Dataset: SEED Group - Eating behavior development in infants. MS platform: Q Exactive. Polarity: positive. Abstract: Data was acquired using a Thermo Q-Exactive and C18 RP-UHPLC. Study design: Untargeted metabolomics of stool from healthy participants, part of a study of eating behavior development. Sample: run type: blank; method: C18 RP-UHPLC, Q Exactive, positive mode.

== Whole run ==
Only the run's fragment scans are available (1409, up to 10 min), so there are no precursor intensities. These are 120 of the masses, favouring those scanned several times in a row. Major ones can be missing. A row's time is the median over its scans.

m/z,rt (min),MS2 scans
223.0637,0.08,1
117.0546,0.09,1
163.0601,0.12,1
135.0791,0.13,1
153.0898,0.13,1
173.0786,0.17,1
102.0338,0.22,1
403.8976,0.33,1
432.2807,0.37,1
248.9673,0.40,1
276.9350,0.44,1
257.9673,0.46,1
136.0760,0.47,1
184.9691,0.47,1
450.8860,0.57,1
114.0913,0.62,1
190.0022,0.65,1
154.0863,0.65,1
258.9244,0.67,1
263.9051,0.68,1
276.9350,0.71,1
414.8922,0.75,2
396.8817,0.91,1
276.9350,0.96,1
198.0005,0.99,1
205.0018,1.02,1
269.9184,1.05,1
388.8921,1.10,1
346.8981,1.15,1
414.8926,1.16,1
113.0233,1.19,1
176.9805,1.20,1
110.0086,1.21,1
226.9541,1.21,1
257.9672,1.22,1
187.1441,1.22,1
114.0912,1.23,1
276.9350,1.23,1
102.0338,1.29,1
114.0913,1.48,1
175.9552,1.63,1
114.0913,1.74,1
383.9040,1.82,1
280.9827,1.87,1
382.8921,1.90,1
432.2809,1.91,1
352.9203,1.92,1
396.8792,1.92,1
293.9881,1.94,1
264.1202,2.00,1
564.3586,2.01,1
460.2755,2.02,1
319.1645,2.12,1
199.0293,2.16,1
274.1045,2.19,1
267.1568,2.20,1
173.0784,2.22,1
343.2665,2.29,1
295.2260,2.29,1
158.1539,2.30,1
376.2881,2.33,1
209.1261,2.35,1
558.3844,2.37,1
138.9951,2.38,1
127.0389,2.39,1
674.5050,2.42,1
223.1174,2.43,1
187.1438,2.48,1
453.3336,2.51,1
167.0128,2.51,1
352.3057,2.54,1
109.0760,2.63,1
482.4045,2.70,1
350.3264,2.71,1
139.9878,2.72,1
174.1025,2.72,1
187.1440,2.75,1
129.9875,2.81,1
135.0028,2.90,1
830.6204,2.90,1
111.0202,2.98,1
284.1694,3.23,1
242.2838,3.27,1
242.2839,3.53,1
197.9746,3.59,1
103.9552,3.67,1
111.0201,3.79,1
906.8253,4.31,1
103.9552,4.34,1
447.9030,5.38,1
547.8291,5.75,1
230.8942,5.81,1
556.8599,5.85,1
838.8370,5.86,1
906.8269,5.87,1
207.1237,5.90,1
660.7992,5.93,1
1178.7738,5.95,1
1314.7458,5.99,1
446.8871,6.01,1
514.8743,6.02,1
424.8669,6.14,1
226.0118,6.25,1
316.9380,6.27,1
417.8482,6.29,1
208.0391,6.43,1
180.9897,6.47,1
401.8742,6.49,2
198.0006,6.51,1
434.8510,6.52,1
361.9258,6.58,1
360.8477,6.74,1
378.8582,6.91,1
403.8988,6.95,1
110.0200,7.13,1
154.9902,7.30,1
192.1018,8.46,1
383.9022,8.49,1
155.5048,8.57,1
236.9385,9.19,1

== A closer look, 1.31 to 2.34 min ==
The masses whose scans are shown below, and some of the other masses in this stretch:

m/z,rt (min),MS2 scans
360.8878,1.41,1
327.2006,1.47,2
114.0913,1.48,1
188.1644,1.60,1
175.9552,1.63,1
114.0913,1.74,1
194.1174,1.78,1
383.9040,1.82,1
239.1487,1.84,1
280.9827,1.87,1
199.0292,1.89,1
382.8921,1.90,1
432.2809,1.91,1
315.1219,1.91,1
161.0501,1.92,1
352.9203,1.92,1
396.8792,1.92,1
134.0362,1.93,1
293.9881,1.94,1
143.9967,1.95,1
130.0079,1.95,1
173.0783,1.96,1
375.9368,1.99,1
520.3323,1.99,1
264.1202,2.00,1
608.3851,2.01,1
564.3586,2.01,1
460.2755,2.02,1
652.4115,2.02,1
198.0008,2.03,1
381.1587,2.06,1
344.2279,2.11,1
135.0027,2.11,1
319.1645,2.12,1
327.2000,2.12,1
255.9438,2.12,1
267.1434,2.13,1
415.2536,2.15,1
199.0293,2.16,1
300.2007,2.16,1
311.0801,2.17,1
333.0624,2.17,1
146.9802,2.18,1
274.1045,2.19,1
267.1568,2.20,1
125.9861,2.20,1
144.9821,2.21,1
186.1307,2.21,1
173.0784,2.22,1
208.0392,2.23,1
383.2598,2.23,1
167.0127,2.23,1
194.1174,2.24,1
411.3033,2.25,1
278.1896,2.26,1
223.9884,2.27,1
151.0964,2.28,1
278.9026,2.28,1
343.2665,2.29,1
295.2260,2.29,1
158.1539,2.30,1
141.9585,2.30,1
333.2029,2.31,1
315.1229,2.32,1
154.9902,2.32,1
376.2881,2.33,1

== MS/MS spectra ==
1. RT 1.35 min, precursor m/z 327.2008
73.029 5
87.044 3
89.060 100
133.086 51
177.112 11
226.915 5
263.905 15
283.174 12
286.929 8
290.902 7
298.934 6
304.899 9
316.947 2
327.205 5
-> heptaethylene glycol, OCCOCCOCCOCCOCCOCCOCCO; C14H30O8, [M+H]+. No standard was run. Confidence 0.96.
Candidates for C14H30O8 [M+H]+, with the chance of each:
heptaethylene glycol, OCCOCCOCCOCCOCCOCCOCCO, p=96%
something else, p=4%

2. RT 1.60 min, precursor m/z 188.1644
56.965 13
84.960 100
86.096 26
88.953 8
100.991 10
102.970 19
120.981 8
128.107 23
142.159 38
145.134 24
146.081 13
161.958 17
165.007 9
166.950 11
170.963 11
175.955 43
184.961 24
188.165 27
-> Losses from the precursor: CH2O2 to 142.159. Ion C10H22NO2+, likely [M+H]+ of C10H21NO2; structure open. Some main peaks are unassigned, so the spectrum may be mixed.

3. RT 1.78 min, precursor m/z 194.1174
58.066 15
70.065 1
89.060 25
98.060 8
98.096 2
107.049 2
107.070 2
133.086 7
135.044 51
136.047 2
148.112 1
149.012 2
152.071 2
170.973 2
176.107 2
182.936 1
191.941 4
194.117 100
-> Composition C11H16NO2+; not identified further. Confidence 0.99.
Candidates for C11H16NO2 [M]+, with the chance of each:
C[N+](C)(C)CC(=O)c1ccc(O)cc1 (in silico), p=6%
(4-carboxyphenyl)methyl-trimethylazanium, C[N+](C)(C)Cc1ccc(C(=O)O)cc1, p=4%
something else, p=90%

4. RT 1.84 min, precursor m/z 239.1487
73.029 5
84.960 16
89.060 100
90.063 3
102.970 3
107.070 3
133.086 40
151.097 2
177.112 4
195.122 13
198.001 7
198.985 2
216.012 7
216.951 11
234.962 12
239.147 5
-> Composition C10H23O6+; not identified further. May be an in-source fragment. Confidence 1.00.

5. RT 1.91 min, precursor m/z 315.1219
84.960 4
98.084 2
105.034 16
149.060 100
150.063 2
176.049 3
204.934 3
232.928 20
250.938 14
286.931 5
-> Ion formula probably C18H19O5+. Another ion of the same compound would help confirm this. Confidence 0.79.

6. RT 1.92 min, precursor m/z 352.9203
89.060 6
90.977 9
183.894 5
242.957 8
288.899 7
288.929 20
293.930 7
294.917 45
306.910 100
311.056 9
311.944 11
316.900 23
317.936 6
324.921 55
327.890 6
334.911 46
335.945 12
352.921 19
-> Likely inorganic or metal-containing ion. Confidence 0.65.

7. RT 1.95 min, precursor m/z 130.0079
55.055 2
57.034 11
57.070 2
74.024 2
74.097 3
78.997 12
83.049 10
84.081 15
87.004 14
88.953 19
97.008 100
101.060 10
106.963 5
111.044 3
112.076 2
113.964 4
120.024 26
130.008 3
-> Small ions: 57.034 C3H5O+.

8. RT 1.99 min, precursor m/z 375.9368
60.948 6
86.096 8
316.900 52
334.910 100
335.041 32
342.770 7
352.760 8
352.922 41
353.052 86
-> Likely inorganic or metal-containing ion. Confidence 0.65.

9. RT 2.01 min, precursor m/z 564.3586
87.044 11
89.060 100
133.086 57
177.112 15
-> dodecaethylene glycol, C24H50O13, [M+NH4]+, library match (level 2). SMILES OCCOCCOCCOCCOCCOCCOCCOCCOCCOCCOCCOCCO A positional isomer or stereoisomer could give the same spectrum.

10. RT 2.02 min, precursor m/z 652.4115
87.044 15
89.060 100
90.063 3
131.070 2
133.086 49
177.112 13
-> Tentative: HO-PEG14-OH (C28H58O15, [M+NH4]+), OCCOCCOCCOCCOCCOCCOCCOCCOCCOCCOCCOCCOCCOCCO, or a close isomer.

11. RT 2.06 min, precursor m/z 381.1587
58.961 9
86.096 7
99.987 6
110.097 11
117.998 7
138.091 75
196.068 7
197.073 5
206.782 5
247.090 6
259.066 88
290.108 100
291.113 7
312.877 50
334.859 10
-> Small ions: 138.091 C8H12NO+, 110.097 C7H12N+, 86.096 C5H12N+. Tentative formulas, best first: C17H25N4O4S+ 0.11.

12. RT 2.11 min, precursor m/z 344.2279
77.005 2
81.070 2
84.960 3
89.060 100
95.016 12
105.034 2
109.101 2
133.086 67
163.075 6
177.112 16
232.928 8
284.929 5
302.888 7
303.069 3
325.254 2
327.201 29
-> heptaethylene glycol, OCCOCCOCCOCCOCCOCCOCCO; C14H30O8, [M+NH4]+. No standard was run. Confidence 0.93.
Candidates for C14H30O8 [M+NH4]+, with the chance of each:
heptaethylene glycol, OCCOCCOCCOCCOCCOCCOCCO, p=93%
something else, p=7%

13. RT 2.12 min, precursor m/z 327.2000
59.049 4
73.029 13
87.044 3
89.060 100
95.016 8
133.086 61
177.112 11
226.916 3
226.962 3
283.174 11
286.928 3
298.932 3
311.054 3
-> heptaethylene glycol, OCCOCCOCCOCCOCCOCCOCCO; C14H30O8, [M+H]+. No standard was run. Confidence 0.98.
Candidates for C14H30O8 [M+H]+, with the chance of each:
heptaethylene glycol, OCCOCCOCCOCCOCCOCCOCCO, p=98%
something else, p=2%

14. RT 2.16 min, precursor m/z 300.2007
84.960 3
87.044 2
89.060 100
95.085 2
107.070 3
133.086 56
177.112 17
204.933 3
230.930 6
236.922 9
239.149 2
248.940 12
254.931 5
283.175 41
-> Hexaethylene glycol, OCCOCCOCCOCCOCCOCCO; C12H26O7, [M+NH4]+. No standard was run. Confidence 0.92.
Candidates for C12H26O7 [M+NH4]+, with the chance of each:
Hexaethylene glycol, OCCOCCOCCOCCOCCOCCO, p=92%
something else, p=8%

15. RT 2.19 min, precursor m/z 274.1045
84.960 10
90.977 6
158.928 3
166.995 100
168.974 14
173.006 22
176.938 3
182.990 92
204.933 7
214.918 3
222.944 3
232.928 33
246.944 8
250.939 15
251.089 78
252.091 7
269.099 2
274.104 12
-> Ion formula probably C13H17NNaO4+. Another ion of the same compound would help confirm this. Some main peaks are unassigned, so the spectrum may be mixed.

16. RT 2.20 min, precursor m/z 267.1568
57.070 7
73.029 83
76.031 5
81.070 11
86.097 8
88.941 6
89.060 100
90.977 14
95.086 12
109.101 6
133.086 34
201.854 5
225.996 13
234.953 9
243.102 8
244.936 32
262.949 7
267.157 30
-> Ion formula probably C15H23O4+. Confidence 0.50.

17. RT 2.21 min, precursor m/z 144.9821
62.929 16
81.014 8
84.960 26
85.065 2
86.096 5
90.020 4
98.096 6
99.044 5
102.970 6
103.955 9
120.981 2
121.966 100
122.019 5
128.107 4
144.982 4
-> Reads as iron adduct ion (FeC3H7NO2+). Confidence 0.97.

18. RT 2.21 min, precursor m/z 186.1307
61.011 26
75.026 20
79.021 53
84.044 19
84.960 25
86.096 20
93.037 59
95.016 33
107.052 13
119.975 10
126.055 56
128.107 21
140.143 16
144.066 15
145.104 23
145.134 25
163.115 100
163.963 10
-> Small ions: 140.143 C9H18N+, 86.096 C5H12N+. Often a marker: 86.096 (leucine or isoleucine immonium); isomers are possible.

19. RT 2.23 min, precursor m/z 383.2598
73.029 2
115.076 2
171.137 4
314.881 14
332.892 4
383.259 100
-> Small ions: 115.076 C6H11O2+, 73.029 C3H5O2+.

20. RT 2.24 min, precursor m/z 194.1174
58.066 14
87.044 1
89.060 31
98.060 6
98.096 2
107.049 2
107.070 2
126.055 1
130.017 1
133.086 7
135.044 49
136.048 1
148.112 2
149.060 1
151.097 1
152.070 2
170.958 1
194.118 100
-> Composition C11H16NO2+; not identified further. Confidence 1.00.
Candidates for C11H16NO2 [M]+, with the chance of each:
(4-carboxyphenyl)methyl-trimethylazanium, C[N+](C)(C)Cc1ccc(C(=O)O)cc1, p=27%
something else, p=73%

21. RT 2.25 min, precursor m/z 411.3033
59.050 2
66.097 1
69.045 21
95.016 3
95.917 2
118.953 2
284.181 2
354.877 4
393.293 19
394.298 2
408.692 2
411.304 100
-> Losses from the precursor: H2O to 393.293. Small ions: 69.045 C3H5N2+, 59.050 C3H7O+. Tentative formulas, best first: C23H43N2O2S+ 0.35.

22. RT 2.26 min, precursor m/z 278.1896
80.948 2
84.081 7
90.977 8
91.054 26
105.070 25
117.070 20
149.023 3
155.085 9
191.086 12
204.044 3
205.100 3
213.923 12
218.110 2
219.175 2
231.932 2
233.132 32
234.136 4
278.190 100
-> Composition C20H24N+; not identified further. Confidence 1.00.

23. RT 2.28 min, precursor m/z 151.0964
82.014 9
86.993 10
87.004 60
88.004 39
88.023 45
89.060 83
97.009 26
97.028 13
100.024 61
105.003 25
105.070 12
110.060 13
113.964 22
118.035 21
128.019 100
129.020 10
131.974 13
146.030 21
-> Composition C6H15O4+; not identified further. Some main peaks are unassigned, so the spectrum may be mixed.

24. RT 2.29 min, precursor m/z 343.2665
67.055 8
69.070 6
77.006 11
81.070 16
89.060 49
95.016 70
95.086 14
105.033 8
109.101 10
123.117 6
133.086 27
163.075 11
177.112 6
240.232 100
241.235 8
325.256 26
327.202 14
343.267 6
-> Losses from the precursor: H2O to 325.256. Small ions: 133.086 C6H13O3+, 109.101 C8H13+, 95.086 C7H11+, 89.060 C4H9O2+, 81.070 C6H9+. Often a marker: 133.086 (polyethylene glycol unit), 89.060 (polyethylene glycol unit); isomers are possible.

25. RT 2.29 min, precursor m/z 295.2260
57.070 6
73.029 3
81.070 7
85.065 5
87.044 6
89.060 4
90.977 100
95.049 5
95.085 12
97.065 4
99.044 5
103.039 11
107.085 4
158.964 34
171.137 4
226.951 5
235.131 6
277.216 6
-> Small ions: 103.039 C4H7O3+, 95.085 C7H11+, 87.044 C4H7O2+, 81.070 C6H9+, 57.070 C4H9+.

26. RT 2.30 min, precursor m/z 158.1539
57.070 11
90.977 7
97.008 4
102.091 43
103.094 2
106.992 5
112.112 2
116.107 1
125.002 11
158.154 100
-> Composition C9H20NO+; not identified further. Confidence 1.00.

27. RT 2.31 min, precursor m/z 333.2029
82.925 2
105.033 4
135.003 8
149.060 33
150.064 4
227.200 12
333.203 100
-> Tentative formulas, best first: C18H30NaO4+ 0.13.

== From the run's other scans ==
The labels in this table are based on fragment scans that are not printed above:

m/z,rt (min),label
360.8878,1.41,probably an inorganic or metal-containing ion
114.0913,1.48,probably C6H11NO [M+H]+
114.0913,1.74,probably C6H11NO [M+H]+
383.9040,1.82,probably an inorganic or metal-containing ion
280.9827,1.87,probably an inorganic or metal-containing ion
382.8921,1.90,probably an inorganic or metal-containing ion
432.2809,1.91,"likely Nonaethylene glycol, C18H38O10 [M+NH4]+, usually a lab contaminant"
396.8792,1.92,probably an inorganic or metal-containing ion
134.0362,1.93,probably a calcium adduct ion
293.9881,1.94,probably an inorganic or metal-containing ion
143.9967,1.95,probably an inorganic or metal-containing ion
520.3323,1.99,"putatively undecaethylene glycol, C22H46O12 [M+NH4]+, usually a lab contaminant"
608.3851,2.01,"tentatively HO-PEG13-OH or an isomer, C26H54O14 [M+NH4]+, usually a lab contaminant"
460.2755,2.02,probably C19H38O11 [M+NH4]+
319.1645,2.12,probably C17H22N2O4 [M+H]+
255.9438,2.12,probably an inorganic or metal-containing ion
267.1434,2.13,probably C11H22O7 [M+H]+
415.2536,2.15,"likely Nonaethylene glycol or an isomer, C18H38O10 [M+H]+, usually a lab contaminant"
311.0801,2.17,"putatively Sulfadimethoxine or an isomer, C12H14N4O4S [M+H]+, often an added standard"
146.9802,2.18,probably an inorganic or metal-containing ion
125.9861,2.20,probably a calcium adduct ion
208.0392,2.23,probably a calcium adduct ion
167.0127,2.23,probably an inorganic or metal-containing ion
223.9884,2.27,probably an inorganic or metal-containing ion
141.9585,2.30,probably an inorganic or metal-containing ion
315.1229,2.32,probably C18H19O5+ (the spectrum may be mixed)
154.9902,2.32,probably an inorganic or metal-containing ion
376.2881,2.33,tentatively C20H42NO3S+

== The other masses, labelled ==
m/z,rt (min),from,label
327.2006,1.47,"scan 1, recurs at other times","heptaethylene glycol, C14H30O8 [M+H]+, usually a lab contaminant (perhaps background, or a peak's tail)"
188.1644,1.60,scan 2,probably C10H21NO2 [M+H]+ (the spectrum may be mixed)
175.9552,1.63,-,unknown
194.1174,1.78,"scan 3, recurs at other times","C11H16NO2+ (perhaps background, or a peak's tail)"
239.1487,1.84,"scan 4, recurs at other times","C10H23O6+ (perhaps background, or a peak's tail)"
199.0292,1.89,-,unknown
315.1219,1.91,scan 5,tentatively C18H19O5+
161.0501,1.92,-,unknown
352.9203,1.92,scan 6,probably an inorganic or metal-containing ion
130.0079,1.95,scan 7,unknown
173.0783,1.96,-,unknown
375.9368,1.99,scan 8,probably an inorganic or metal-containing ion
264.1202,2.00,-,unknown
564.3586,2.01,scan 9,"putatively dodecaethylene glycol, C24H50O13 [M+NH4]+, usually a lab contaminant"
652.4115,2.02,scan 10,"tentatively HO-PEG14-OH or an isomer, C28H58O15 [M+NH4]+, usually a lab contaminant"
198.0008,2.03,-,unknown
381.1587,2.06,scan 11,unknown
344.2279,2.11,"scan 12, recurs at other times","heptaethylene glycol, C14H30O8 [M+NH4]+, usually a lab contaminant (perhaps background, or a peak's tail)"
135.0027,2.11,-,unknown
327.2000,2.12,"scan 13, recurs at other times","heptaethylene glycol, C14H30O8 [M+H]+, usually a lab contaminant (perhaps background, or a peak's tail)"
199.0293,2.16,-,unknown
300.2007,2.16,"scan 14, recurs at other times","Hexaethylene glycol, C12H26O7 [M+NH4]+, usually a lab contaminant (perhaps background, or a peak's tail)"
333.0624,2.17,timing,"probably [M+Na]+ of the molecule that gives 311.0801 (putatively Sulfadimethoxine or an isomer), often an added standard"
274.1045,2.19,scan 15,tentatively C13H17NNaO4+ (the spectrum may be mixed)
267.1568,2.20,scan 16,tentatively C15H23O4+
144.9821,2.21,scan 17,probably an iron adduct ion
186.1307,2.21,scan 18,unknown
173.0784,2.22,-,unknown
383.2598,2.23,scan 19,unknown
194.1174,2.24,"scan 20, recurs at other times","C11H16NO2+ (perhaps background, or a peak's tail)"
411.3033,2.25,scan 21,unknown
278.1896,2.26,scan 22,C20H24N+
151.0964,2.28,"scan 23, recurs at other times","probably C6H15O4+ (the spectrum may be mixed) (perhaps background, or a peak's tail)"
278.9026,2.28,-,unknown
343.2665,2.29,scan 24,unknown
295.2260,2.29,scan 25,unknown
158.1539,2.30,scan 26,C9H20NO+
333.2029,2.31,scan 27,unknown

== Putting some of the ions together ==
- At 2.17 min, 2 masses probably come from one molecule, putatively Sulfadimethoxine or an isomer (C12H14N4O4S), often an added standard: 311.0801 [M+H]+ and 333.0624 [M+Na]+.